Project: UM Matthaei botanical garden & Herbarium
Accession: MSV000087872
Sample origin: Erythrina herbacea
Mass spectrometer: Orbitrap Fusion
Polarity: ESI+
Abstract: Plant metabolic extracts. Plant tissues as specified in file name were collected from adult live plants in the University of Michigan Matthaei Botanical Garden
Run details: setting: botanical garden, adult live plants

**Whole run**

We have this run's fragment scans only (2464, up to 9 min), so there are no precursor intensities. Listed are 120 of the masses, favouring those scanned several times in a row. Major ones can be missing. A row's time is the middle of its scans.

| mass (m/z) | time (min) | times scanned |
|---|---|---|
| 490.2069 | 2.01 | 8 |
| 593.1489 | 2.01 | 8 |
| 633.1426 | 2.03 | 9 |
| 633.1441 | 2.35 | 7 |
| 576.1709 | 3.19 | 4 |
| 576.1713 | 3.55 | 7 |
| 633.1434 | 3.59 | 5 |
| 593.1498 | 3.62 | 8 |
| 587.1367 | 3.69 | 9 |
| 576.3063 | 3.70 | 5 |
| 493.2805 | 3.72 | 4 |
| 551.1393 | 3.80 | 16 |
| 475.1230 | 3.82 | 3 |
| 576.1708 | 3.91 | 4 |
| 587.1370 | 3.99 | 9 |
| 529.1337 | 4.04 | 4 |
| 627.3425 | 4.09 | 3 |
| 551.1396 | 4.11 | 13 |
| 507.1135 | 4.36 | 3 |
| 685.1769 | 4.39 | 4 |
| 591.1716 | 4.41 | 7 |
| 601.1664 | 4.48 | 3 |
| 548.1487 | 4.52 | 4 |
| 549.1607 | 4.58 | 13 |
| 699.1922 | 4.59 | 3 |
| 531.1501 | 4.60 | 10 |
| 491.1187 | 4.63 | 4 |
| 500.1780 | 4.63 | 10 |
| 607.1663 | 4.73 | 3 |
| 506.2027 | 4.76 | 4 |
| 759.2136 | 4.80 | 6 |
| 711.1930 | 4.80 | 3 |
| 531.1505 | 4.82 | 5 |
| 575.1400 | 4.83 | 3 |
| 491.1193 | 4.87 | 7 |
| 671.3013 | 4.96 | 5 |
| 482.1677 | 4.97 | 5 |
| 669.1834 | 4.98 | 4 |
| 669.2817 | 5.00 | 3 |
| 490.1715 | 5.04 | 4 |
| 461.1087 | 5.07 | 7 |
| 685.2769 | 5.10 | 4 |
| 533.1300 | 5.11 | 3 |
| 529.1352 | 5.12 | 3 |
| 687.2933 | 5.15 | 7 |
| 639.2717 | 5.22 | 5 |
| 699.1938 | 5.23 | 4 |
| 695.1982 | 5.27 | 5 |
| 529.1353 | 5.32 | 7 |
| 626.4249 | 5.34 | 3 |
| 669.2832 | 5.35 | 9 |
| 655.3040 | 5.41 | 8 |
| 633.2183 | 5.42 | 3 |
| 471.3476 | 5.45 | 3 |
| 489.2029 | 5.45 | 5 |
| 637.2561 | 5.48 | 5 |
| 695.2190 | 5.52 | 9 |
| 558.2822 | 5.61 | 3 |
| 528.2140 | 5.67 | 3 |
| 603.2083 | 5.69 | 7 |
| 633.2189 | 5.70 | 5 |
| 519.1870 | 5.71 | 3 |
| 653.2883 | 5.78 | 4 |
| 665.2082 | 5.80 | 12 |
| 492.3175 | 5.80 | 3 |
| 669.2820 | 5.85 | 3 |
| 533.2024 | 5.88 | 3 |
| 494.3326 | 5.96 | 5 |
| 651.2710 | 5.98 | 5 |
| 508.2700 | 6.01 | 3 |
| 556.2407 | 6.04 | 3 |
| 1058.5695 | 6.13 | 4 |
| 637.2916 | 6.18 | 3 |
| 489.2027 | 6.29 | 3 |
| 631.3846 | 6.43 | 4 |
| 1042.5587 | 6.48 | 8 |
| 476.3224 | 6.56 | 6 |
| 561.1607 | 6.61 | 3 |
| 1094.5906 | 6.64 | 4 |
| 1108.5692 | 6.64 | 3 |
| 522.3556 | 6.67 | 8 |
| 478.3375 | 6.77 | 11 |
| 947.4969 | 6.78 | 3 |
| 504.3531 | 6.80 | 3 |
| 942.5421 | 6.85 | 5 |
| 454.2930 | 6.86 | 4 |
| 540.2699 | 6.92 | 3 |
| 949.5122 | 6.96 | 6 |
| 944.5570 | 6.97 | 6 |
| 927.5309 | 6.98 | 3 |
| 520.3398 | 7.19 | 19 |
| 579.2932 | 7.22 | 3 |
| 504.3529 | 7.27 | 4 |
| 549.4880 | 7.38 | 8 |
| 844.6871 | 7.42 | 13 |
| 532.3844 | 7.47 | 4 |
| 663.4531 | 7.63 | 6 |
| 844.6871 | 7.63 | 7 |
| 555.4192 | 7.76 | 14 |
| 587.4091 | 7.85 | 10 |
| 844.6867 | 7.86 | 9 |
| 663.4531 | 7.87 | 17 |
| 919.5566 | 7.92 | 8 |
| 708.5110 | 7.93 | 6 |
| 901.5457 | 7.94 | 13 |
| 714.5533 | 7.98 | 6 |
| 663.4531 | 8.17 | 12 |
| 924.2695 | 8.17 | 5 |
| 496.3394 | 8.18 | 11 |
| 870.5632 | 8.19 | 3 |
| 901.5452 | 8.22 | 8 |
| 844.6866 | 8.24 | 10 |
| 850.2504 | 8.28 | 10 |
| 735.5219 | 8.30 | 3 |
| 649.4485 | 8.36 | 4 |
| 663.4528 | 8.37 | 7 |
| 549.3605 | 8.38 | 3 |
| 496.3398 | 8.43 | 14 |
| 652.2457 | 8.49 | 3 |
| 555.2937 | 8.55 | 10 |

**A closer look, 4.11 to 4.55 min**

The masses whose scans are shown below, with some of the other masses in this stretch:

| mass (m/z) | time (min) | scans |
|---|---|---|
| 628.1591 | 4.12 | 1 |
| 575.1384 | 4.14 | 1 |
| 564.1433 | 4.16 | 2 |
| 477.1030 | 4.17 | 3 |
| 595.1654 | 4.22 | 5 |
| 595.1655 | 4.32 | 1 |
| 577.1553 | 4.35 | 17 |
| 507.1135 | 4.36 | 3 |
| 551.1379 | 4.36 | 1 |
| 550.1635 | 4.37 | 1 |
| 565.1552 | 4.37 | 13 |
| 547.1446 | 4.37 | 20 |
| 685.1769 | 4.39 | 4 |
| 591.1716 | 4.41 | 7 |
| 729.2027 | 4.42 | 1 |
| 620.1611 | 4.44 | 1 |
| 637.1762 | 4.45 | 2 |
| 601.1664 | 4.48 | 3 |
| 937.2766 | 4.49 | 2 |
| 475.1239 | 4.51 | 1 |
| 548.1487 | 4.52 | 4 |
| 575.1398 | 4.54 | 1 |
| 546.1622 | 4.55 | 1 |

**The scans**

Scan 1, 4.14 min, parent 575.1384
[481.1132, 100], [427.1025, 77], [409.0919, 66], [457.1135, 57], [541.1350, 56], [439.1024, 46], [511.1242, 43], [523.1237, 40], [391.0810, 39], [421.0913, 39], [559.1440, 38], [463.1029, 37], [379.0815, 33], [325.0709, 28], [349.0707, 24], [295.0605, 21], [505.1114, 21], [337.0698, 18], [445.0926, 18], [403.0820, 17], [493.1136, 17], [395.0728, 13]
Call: Composition C27H27O14+; not identified further.
Peaks:
- 511.1242 = C26H23O11+
- 493.1136 = C26H21O10+
- 481.1132 = C25H21O10+
- 463.1029 = C25H19O9+
- 457.1135 = C23H21O10+
- 445.0926 = C25H17O8+
- 439.1024 = C23H19O9+
- 427.1025 = C22H19O9+
- 421.0913 = C23H17O8+
- 409.0919 = C22H17O8+
- 391.0810 = C22H15O7+
- 379.0815 = C21H15O7+
- 349.0707 = C20H13O6+
- 325.0709 = C18H13O6+
- 295.0605 = C17H11O5+

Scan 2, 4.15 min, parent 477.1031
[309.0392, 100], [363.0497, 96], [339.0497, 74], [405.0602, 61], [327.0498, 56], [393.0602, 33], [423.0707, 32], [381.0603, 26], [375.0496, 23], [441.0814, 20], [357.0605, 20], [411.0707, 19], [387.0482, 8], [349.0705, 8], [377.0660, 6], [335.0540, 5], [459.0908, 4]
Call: Likely formula C22H20O12 ([M+H]+, ion C22H21O12+). Class: Anthracenes.
Peaks:
- 441.0814 = C22H17O10+
- 423.0707 = C22H15O9+
- 411.0707 = C21H15O9+
- 405.0602 = C22H13O8+
- 393.0602 = C21H13O8+
- 381.0603 = C20H13O8+
- 377.0660 = C21H13O7+
- 375.0496 = C21H11O7+
- 363.0497 = C20H11O7+
- 357.0605 = C18H13O8+
- 349.0705 = C20H13O6+
- 339.0497 = C18H11O7+
- 327.0498 = C17H11O7+
- 309.0392 = C17H9O6+

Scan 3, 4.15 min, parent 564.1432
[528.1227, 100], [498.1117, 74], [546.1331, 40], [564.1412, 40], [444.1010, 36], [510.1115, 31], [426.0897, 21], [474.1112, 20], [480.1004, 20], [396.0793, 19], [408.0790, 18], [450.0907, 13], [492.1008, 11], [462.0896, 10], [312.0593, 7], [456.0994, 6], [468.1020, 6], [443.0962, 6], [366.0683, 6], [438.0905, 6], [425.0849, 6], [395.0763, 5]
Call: Best ion formula, uncertain: C21H20F6N7O5+. This scan alone may not settle the call.
Peaks:
- 564.1412 = C21H20F6N7O5+ (precursor)
- 546.1331 = C21H18F6N7O4+
- 528.1227 = C21H16F6N7O3+
- 510.1115 = C21H14F6N7O2+
- 498.1117 = C20H14F6N7O2+
- 468.1020 = C19H12F6N7O+
- 450.0907 = C19H10F6N7+
- 444.1010 = C17H12F6N7O+
- 438.0905 = C18H10F6N7+
- 366.0683 = C14H10F6N3O2+
- 312.0593 = C13H9F3N3O3+

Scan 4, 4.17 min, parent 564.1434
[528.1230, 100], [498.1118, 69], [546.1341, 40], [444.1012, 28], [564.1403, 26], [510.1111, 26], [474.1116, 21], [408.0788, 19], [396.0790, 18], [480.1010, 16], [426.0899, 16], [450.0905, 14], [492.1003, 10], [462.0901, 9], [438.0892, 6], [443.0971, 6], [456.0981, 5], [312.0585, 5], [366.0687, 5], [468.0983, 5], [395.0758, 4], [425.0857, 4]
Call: Best ion formula, uncertain: C21H20F6N7O5+. This scan alone may not settle the call.
Peaks:
- 564.1403 = C21H20F6N7O5+ (precursor)
- 546.1341 = C21H18F6N7O4+
- 528.1230 = C21H16F6N7O3+
- 510.1111 = C21H14F6N7O2+
- 498.1118 = C20H14F6N7O2+
- 480.1010 = C20H12F6N7O+
- 450.0905 = C19H10F6N7+
- 444.1012 = C17H12F6N7O+
- 443.0971 = C18H15F4N4O5+
- 408.0788 = C16H12F6N3O3+

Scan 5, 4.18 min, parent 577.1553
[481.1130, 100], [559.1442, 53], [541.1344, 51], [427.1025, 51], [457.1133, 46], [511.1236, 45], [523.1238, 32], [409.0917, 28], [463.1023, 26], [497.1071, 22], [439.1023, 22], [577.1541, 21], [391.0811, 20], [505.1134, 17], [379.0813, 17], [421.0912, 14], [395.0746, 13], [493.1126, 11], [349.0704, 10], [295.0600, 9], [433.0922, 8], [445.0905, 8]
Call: Likely formula C27H28O14 ([M+H]+, ion C27H29O14+).
Peaks:
- 577.1541 = C27H29O14+ (precursor)
- 559.1442 = C27H27O13+
- 541.1344 = C27H25O12+
- 523.1238 = C27H23O11+
- 511.1236 = C26H23O11+
- 505.1134 = C27H21O10+
- 497.1071 = C25H21O11+
- 493.1126 = C26H21O10+
- 481.1130 = C25H21O10+
- 463.1023 = C25H19O9+
- 457.1133 = C23H21O10+
- 439.1023 = C23H19O9+
- 433.0922 = C24H17O8+
- 427.1025 = C22H19O9+
- 409.0917 = C22H17O8+
- 379.0813 = C21H15O7+
- 349.0704 = C20H13O6+
- 295.0600 = C17H11O5+

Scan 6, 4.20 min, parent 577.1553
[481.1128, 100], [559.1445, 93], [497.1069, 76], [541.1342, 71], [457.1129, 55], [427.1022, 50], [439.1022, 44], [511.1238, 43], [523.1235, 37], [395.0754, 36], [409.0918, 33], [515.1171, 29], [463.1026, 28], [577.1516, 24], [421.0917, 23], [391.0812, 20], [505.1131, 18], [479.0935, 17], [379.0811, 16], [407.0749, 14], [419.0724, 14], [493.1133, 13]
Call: Likely formula C27H28O14 ([M+H]+, ion C27H29O14+).
Peaks:
- 577.1516 = C27H29O14+ (precursor)
- 559.1445 = C27H27O13+
- 541.1342 = C27H25O12+
- 523.1235 = C27H23O11+
- 511.1238 = C26H23O11+
- 505.1131 = C27H21O10+
- 497.1069 = C25H21O11+
- 493.1133 = C26H21O10+
- 481.1128 = C25H21O10+
- 463.1026 = C25H19O9+
- 457.1129 = C23H21O10+
- 439.1022 = C23H19O9+
- 427.1022 = C22H19O9+
- 409.0918 = C22H17O8+
- 395.0754 = C21H15O8+
- 379.0811 = C21H15O7+

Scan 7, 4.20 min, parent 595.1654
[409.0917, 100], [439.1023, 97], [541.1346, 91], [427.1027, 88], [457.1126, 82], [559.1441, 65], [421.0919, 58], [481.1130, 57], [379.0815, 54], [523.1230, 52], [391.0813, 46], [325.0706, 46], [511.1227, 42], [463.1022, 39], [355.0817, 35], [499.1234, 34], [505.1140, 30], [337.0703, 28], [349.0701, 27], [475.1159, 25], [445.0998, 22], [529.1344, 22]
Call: Composition C27H31O15+; not identified further.
Peaks:
- 559.1441 = C27H27O13+
- 541.1346 = C27H25O12+
- 529.1344 = C26H25O12+
- 523.1230 = C27H23O11+
- 511.1227 = C26H23O11+
- 505.1140 = C27H21O10+
- 499.1234 = C25H23O11+
- 481.1130 = C25H21O10+
- 463.1022 = C25H19O9+
- 457.1126 = C23H21O10+
- 427.1027 = C22H19O9+
- 355.0817 = C19H15O7+
- 337.0703 = C19H13O6+
- 325.0706 = C18H13O6+

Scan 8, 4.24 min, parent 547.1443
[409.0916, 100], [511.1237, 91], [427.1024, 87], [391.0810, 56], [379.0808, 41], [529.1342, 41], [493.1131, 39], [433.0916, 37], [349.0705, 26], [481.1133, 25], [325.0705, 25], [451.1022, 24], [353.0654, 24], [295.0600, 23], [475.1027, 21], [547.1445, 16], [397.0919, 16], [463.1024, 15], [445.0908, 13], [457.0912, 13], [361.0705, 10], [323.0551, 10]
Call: Likely Isoschaftoside, O=c1cc(-c2ccc(O)cc2)oc2c(C3OC(CO)C(O)C(O)C3O)c(O)c(C3OCC(O)C(O)C3O)c(O)c12 or a close isomer (C26H28O14, [M+H-H2O]+). Class: Flavonoids.
Peaks:
- 547.1445 = C26H27O13+ (precursor)
- 529.1342 = C26H25O12+
- 511.1237 = C26H23O11+
- 493.1131 = C26H21O10+
- 481.1133 = C25H21O10+
- 475.1027 = C26H19O9+
- 463.1024 = C25H19O9+
- 457.0912 = C26H17O8+
- 451.1022 = C24H19O9+
- 433.0916 = C24H17O8+
- 427.1024 = C22H19O9+
- 409.0916 = C22H17O8+
- 397.0919 = C21H17O8+
- 379.0808 = C21H15O7+
- 353.0654 = C19H13O7+
- 349.0705 = C20H13O6+
- 325.0705 = C18H13O6+
- 323.0551 = C18H11O6+
- 295.0600 = C17H11O5+

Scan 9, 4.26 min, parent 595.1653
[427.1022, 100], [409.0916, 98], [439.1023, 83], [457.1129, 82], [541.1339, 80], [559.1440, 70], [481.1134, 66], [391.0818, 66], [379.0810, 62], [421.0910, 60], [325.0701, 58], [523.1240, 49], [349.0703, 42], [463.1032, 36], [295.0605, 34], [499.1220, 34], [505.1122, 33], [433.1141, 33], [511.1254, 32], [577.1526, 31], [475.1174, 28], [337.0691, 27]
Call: Composition C27H31O15+; not identified further.
Peaks:
- 559.1440 = C27H27O13+
- 541.1339 = C27H25O12+
- 523.1240 = C27H23O11+
- 511.1254 = C26H23O11+
- 505.1122 = C27H21O10+
- 481.1134 = C25H21O10+
- 463.1032 = C25H19O9+
- 457.1129 = C23H21O10+
- 433.1141 = C21H21O10+
- 427.1022 = C22H19O9+
- 325.0701 = C18H13O6+
- 295.0605 = C17H11O5+

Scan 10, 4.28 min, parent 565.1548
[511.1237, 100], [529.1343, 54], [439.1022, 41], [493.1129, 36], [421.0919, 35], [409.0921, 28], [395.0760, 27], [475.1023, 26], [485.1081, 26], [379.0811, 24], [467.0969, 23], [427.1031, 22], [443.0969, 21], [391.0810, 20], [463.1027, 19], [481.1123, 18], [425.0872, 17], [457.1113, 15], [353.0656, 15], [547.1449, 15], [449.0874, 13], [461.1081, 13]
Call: [M+H]+ of C26H28O14; a weak lead is CC1OC(c2c(O)c(C3OCC(O)C(O)C3O)c3oc(-c4ccc(O)c(O)c4)cc(=O)c3c2O)C(O)C(O)C1O or something close to it. Class: Flavonoids.
Ranked candidates for C26H28O14 [M+H]+:
- CC1OC(c2c(O)c(C3OCC(O)C(O)C3O)c3oc(-c4ccc(O)c(O)c4)cc(=O)c3c2O)C(O)C(O)C1O 0.17
- CC1OC(c2c(O)c(C3OCC(O)C(O)C3O)c(O)c3c(=O)cc(-c4ccc(O)c(O)c4)oc23)C(O)C(O)C1O 0.10
- none of these 0.73
Peaks:
- 547.1449 = C26H27O13+
- 529.1343 = C26H25O12+
- 511.1237 = C26H23O11+
- 493.1129 = C26H21O10+
- 485.1081 = C24H21O11+
- 481.1123 = C25H21O10+
- 475.1023 = C26H19O9+
- 467.0969 = C24H19O10+
- 463.1027 = C25H19O9+
- 461.1081 = C22H21O11+
- 449.0874 = C24H17O9+
- 443.0969 = C22H19O10+
- 439.1022 = C23H19O9+
- 427.1031 = C22H19O9+
- 421.0919 = C23H17O8+
- 353.0656 = C19H13O7+

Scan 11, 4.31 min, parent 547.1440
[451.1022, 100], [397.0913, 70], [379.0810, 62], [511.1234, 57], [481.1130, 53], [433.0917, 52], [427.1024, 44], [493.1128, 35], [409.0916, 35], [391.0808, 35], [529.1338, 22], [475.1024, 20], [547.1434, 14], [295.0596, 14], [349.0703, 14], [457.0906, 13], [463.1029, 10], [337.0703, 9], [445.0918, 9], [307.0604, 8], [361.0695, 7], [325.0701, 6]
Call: Likely Isoschaftoside, O=c1cc(-c2ccc(O)cc2)oc2c(C3OC(CO)C(O)C(O)C3O)c(O)c(C3OCC(O)C(O)C3O)c(O)c12 or a close isomer (C26H28O14, [M+H-H2O]+). Class: Flavonoids.
Peaks:
- 547.1434 = C26H27O13+ (precursor)
- 529.1338 = C26H25O12+
- 511.1234 = C26H23O11+
- 493.1128 = C26H21O10+
- 481.1130 = C25H21O10+
- 475.1024 = C26H19O9+
- 463.1029 = C25H19O9+
- 451.1022 = C24H19O9+
- 445.0918 = C25H17O8+
- 433.0917 = C24H17O8+
- 427.1024 = C22H19O9+
- 409.0916 = C22H17O8+
- 397.0913 = C21H17O8+
- 379.0810 = C21H15O7+
- 349.0703 = C20H13O6+
- 337.0703 = C19H13O6+
- 325.0701 = C18H13O6+
- 307.0604 = C18H11O5+
- 295.0596 = C17H11O5+

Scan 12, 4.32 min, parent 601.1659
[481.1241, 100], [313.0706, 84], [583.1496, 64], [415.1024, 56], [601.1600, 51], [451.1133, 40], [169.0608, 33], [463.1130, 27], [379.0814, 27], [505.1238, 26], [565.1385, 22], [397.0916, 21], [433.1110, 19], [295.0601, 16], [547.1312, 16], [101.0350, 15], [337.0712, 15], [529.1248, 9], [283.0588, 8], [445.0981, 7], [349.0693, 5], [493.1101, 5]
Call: By mass alone: 169.0608 C7H9N2O3+, 101.0350 C3H5N2O2+.

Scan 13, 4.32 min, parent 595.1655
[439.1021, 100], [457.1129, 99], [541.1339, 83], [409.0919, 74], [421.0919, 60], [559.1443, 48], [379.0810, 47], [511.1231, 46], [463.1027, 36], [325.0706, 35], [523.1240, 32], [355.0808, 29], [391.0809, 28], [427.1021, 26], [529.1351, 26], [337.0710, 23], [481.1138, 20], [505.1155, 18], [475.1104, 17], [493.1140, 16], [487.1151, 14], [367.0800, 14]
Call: Composition C27H31O15+; not identified further.
Peaks:
- 559.1443 = C27H27O13+
- 541.1339 = C27H25O12+
- 529.1351 = C26H25O12+
- 523.1240 = C27H23O11+
- 511.1231 = C26H23O11+
- 493.1140 = C26H21O10+
- 481.1138 = C25H21O10+
- 463.1027 = C25H19O9+
- 457.1129 = C23H21O10+
- 427.1021 = C22H19O9+
- 355.0808 = C19H15O7+
- 337.0710 = C19H13O6+
- 325.0706 = C18H13O6+

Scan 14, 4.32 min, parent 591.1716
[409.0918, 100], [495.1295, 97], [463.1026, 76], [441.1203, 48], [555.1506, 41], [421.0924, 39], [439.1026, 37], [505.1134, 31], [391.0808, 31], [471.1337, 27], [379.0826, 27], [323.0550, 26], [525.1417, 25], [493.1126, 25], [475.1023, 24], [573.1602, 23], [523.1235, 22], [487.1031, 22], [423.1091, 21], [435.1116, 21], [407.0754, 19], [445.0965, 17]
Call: Ranked ion formulas (unconfirmed): C29H27N4O10+, score 0.38. Neutral losses: 2 H2O to 555.1506.

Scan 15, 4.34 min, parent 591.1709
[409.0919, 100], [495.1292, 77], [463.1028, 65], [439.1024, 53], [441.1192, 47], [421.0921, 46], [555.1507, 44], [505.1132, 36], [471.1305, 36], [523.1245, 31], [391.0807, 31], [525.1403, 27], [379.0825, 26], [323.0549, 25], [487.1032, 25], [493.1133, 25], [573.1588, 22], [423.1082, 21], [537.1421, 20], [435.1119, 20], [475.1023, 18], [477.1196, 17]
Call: Best ion formula, uncertain: C28H31O14+. Another ion of the same compound would help confirm this.
Peaks:
- 555.1507 = C28H27O12+
- 525.1403 = C27H25O11+
- 523.1245 = C27H23O11+
- 505.1132 = C27H21O10+
- 495.1292 = C26H23O10+
- 493.1133 = C26H21O10+
- 487.1032 = C27H19O9+
- 477.1196 = C26H21O9+
- 475.1023 = C26H19O9+
- 463.1028 = C25H19O9+
- 441.1192 = C23H21O9+
- 439.1024 = C23H19O9+
- 423.1082 = C23H19O8+
- 409.0919 = C22H17O8+
- 379.0825 = C21H15O7+
- 323.0549 = C18H11O6+

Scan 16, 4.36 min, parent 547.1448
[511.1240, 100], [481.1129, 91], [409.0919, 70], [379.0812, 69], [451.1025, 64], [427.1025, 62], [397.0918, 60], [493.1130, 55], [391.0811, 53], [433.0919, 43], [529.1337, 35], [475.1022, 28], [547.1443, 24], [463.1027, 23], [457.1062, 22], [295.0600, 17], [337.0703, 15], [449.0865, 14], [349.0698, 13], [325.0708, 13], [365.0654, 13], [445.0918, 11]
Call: Likely Isoschaftoside, O=c1cc(-c2ccc(O)cc2)oc2c(C3OC(CO)C(O)C(O)C3O)c(O)c(C3OCC(O)C(O)C3O)c(O)c12 or a close isomer (C26H28O14, [M+H-H2O]+). Class: Flavonoids.
Peaks:
- 547.1443 = C26H27O13+ (precursor)
- 529.1337 = C26H25O12+
- 511.1240 = C26H23O11+
- 493.1130 = C26H21O10+
- 481.1129 = C25H21O10+
- 475.1022 = C26H19O9+
- 463.1027 = C25H19O9+
- 451.1025 = C24H19O9+
- 449.0865 = C24H17O9+
- 445.0918 = C25H17O8+
- 433.0919 = C24H17O8+
- 427.1025 = C22H19O9+
- 409.0919 = C22H17O8+
- 397.0918 = C21H17O8+
- 379.0812 = C21H15O7+
- 365.0654 = C20H13O7+
- 337.0703 = C19H13O6+
- 325.0708 = C18H13O6+
- 295.0600 = C17H11O5+

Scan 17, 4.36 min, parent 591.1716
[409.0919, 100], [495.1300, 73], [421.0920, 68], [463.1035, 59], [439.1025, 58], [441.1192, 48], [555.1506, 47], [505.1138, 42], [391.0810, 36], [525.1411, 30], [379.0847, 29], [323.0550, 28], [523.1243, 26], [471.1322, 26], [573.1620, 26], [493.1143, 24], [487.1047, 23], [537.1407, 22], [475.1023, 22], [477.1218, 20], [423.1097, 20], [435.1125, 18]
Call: Ranked ion formulas (unconfirmed): C29H27N4O10+, score 0.41. Neutral losses: H2O to 573.1620, 2 H2O to 555.1506, 3 H2O to 537.1407.

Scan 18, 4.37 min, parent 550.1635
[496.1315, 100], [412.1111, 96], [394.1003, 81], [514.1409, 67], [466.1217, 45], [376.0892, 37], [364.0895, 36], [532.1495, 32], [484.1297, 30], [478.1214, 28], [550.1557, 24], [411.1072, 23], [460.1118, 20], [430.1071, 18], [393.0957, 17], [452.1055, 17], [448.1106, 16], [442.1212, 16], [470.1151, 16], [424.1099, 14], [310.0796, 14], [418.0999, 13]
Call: Composition C26H29O13+; not identified further. The selected precursor is its M+1 isotope peak.

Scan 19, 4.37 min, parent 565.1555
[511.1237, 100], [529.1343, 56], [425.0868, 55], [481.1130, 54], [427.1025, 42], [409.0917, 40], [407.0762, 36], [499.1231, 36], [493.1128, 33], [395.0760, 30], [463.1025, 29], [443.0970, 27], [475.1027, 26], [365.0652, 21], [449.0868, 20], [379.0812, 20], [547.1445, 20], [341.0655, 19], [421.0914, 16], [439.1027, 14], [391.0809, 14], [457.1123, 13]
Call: Likely formula C26H28O14 ([M+H]+, ion C26H29O14+). Class: Flavonoids.
Ranked candidates for C26H28O14 [M+H]+:
- CC1OC(c2c(O)c(C3OCC(O)C(O)C3O)c3oc(-c4ccc(O)c(O)c4)cc(=O)c3c2O)C(O)C(O)C1O 0.26
- CC1OC(c2c(O)c(C3OCC(O)C(O)C3O)c(O)c3c(=O)cc(-c4ccc(O)c(O)c4)oc23)C(O)C(O)C1O 0.12
- none of these 0.62
Peaks:
- 547.1445 = C26H27O13+
- 529.1343 = C26H25O12+
- 511.1237 = C26H23O11+
- 499.1231 = C25H23O11+
- 493.1128 = C26H21O10+
- 481.1130 = C25H21O10+
- 475.1027 = C26H19O9+
- 463.1025 = C25H19O9+
- 457.1123 = C23H21O10+
- 449.0868 = C24H17O9+
- 443.0970 = C22H19O10+
- 439.1027 = C23H19O9+
- 427.1025 = C22H19O9+
- 421.0914 = C23H17O8+
- 341.0655 = C18H13O7+

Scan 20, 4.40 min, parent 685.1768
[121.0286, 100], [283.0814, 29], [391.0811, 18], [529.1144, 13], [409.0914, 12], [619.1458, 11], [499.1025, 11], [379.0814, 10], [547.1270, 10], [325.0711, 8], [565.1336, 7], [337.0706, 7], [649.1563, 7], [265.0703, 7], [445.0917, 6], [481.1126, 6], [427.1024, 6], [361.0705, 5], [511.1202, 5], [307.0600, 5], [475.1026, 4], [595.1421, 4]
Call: Likely formula C33H32O16 ([M+H]+, ion C33H33O16+). Class: Flavonoids.
Ranked candidates for C33H32O16 [M+H]+:
- O=C(OC1C(c2c(O)c(C3OCC(O)C(O)C3O)c(O)c3c(=O)cc(-c4ccc(O)cc4)oc23)OC(CO)C(O)C1O)c1ccc(O)cc1 (in silico) 0.08
- O=C(OC1C(c2c(O)c(C3OCC(O)C(O)C3O)c3oc(-c4ccc(O)cc4)cc(=O)c3c2O)OC(CO)C(O)C1O)c1ccc(O)cc1 (in silico) 0.04
- none of these 0.88
Peaks:
- 649.1563 = C33H29O14+
- 619.1458 = C32H27O13+
- 565.1336 = C29H25O12+
- 481.1126 = C25H21O10+
- 475.1026 = C26H19O9+
- 445.0917 = C25H17O8+
- 427.1024 = C22H19O9+
- 409.0914 = C22H17O8+
- 391.0811 = C22H15O7+
- 379.0814 = C21H15O7+
- 361.0705 = C21H13O6+
- 337.0706 = C19H13O6+
- 325.0711 = C18H13O6+
- 307.0600 = C18H11O5+
- 283.0814 = C13H15O7+
- 265.0703 = C13H13O6+
- 121.0286 = C7H5O2+

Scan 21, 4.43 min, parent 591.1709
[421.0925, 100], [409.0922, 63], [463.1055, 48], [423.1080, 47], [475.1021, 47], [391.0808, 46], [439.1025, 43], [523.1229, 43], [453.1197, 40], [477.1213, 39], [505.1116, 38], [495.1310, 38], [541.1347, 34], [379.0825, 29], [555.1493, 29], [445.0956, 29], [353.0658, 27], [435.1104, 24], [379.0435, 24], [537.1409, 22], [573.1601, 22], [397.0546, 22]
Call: Likely formula C28H30O14 ([M+H]+, ion C28H31O14+).
Peaks:
- 573.1601 = C28H29O13+
- 555.1493 = C28H27O12+
- 541.1347 = C27H25O12+
- 537.1409 = C28H25O11+
- 523.1229 = C27H23O11+
- 475.1021 = C26H19O9+
- 453.1197 = C24H21O9+
- 439.1025 = C23H19O9+
- 423.1080 = C23H19O8+
- 409.0922 = C22H17O8+
- 397.0546 = C20H13O9+
- 379.0825 = C21H15O7+
- 353.0658 = C19H13O7+

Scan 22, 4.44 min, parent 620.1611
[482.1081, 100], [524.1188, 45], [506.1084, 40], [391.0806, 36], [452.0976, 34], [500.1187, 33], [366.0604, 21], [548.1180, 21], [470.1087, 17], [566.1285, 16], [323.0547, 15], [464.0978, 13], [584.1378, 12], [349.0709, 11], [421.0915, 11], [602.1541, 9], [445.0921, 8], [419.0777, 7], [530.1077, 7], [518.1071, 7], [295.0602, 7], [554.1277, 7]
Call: Unknown.

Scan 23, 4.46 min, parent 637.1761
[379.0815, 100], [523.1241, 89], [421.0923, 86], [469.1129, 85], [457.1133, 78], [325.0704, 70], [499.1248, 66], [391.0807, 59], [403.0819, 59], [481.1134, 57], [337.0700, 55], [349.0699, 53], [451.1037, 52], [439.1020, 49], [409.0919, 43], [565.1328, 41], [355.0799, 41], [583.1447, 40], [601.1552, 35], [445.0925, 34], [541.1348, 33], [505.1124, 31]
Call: [M+H]+ of C29H32O16; a weak lead is CC(=O)OCC1OC(c2c(O)c(C3OC(CO)C(O)C(O)C3O)c3oc(-c4ccc(O)cc4)cc(=O)c3c2O)C(O)C(O)C1O or something close to it.
Peaks:
- 601.1552 = C29H29O14+
- 583.1447 = C29H27O13+
- 541.1348 = C27H25O12+
- 523.1241 = C27H23O11+
- 505.1124 = C27H21O10+
- 499.1248 = C25H23O11+
- 469.1129 = C24H21O10+
- 457.1133 = C23H21O10+
- 439.1020 = C23H19O9+
- 409.0919 = C22H17O8+
- 379.0815 = C21H15O7+
- 337.0700 = C19H13O6+
- 325.0704 = C18H13O6+

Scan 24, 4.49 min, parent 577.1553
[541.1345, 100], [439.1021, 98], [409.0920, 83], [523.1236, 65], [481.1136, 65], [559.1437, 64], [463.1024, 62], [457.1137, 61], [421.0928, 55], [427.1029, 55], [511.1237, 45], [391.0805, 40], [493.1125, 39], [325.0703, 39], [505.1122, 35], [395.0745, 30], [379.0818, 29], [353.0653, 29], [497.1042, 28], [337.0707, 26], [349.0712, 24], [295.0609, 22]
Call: Composition C27H29O14+; not identified further.
Ranked candidates for C27H30O15 [M+H-H2O]+:
- Vicenin 2, O=c1cc(-c2ccc(O)cc2)oc2c(C3OC(CO)C(O)C(O)C3O)c(O)c(C3OC(CO)C(O)C(O)C3O)c(O)c12 0.20
- O=c1c(-c2ccc(O)cc2)coc2c(C3OC(CO)C(O)C(O)C3O)c(O)c(C3OC(CO)C(O)C(O)C3O)c(O)c12 0.06
- none of these 0.74
Peaks:
- 559.1437 = C27H27O13+
- 541.1345 = C27H25O12+
- 523.1236 = C27H23O11+
- 511.1237 = C26H23O11+
- 505.1122 = C27H21O10+
- 493.1125 = C26H21O10+
- 481.1136 = C25H21O10+
- 463.1024 = C25H19O9+
- 457.1137 = C23H21O10+
- 439.1021 = C23H19O9+
- 427.1029 = C22H19O9+
- 409.0920 = C22H17O8+
- 379.0818 = C21H15O7+
- 353.0653 = C19H13O7+
- 349.0712 = C20H13O6+
- 337.0707 = C19H13O6+
- 325.0703 = C18H13O6+
- 295.0609 = C17H11O5+

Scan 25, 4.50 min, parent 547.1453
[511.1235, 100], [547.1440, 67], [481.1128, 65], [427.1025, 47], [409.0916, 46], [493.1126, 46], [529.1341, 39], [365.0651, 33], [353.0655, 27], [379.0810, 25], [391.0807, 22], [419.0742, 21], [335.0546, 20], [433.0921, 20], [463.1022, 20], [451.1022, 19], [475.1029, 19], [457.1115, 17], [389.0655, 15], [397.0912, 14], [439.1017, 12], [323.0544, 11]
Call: Composition C26H27O13+; not identified further. Class: Flavonoids.
Peaks:
- 547.1440 = C26H27O13+ (precursor)
- 529.1341 = C26H25O12+
- 511.1235 = C26H23O11+
- 493.1126 = C26H21O10+
- 481.1128 = C25H21O10+
- 475.1029 = C26H19O9+
- 463.1022 = C25H19O9+
- 451.1022 = C24H19O9+
- 439.1017 = C23H19O9+
- 433.0921 = C24H17O8+
- 427.1025 = C22H19O9+
- 409.0916 = C22H17O8+
- 397.0912 = C21H17O8+
- 379.0810 = C21H15O7+
- 365.0651 = C20H13O7+
- 353.0655 = C19H13O7+
- 335.0546 = C19H11O6+
- 323.0544 = C18H11O6+

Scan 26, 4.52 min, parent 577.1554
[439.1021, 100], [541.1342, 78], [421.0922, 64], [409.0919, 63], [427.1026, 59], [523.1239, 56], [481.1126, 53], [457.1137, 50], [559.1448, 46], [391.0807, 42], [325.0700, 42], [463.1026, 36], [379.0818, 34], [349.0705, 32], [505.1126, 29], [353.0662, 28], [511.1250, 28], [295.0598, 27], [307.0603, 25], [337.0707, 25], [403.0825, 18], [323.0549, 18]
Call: Composition C27H29O14+; not identified further.
Ranked candidates for C27H30O15 [M+H-H2O]+:
- Vicenin 2, O=c1cc(-c2ccc(O)cc2)oc2c(C3OC(CO)C(O)C(O)C3O)c(O)c(C3OC(CO)C(O)C(O)C3O)c(O)c12 0.20
- O=c1c(-c2ccc(O)cc2)coc2c(C3OC(CO)C(O)C(O)C3O)c(O)c(C3OC(CO)C(O)C(O)C3O)c(O)c12 0.06
- none of these 0.74
Peaks:
- 559.1448 = C27H27O13+
- 541.1342 = C27H25O12+
- 523.1239 = C27H23O11+
- 511.1250 = C26H23O11+
- 505.1126 = C27H21O10+
- 481.1126 = C25H21O10+
- 463.1026 = C25H19O9+
- 457.1137 = C23H21O10+
- 439.1021 = C23H19O9+
- 427.1026 = C22H19O9+
- 409.0919 = C22H17O8+
- 379.0818 = C21H15O7+
- 353.0662 = C19H13O7+
- 349.0705 = C20H13O6+
- 337.0707 = C19H13O6+
- 325.0700 = C18H13O6+
- 323.0549 = C18H11O6+
- 307.0603 = C18H11O5+
- 295.0598 = C17H11O5+

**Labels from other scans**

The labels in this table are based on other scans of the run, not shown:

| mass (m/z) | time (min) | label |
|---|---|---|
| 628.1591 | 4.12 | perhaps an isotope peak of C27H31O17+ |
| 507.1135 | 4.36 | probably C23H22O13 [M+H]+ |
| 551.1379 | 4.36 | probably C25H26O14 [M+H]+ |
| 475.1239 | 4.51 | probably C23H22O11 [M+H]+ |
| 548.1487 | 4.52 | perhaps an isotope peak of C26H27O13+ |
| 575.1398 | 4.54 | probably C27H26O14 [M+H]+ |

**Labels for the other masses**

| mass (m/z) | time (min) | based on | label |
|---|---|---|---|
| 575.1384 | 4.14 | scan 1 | C27H27O14+ |
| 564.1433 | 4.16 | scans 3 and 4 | tentatively C21H20F6N7O5+ |
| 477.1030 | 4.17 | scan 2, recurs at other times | probably C22H20O12 [M+H]+ (perhaps background, or a peak's tail) |
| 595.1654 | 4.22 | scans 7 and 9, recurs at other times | C27H31O15+ (perhaps background, or a peak's tail) |
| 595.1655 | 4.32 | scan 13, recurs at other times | C27H31O15+ (perhaps background, or a peak's tail) |
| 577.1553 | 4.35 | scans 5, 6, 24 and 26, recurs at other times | probably C27H28O14 [M+H]+ (perhaps background, or a peak's tail) |
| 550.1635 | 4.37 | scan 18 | perhaps an isotope peak of C26H29O13+ |
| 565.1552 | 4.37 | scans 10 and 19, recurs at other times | tentatively CC1OC(c2c(O)c(C3OCC(O)C(O)C3O)c3oc(-c4ccc(O)c(O)c4)cc(=O)c3c2O)C(O)C(O)C1O or an isomer, C26H28O14 [M+H]+ (perhaps background, or a peak's tail) |
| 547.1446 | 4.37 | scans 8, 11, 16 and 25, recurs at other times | likely Isoschaftoside or an isomer, C26H28O14 [M+H-H2O]+ (perhaps background, or a peak's tail) |
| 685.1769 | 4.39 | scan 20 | probably C33H32O16 [M+H]+ |
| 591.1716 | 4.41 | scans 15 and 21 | probably C28H30O14 [M+H]+ |
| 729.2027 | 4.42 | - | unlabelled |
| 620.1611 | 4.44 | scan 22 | unlabelled |
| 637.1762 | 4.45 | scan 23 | tentatively CC(=O)OCC1OC(c2c(O)c(C3OC(CO)C(O)C(O)C3O)c3oc(-c4ccc(O)cc4)cc(=O)c3c2O)C(O)C(O)C1O or an isomer, C29H32O16 [M+H]+ |
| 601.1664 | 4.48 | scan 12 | unlabelled |
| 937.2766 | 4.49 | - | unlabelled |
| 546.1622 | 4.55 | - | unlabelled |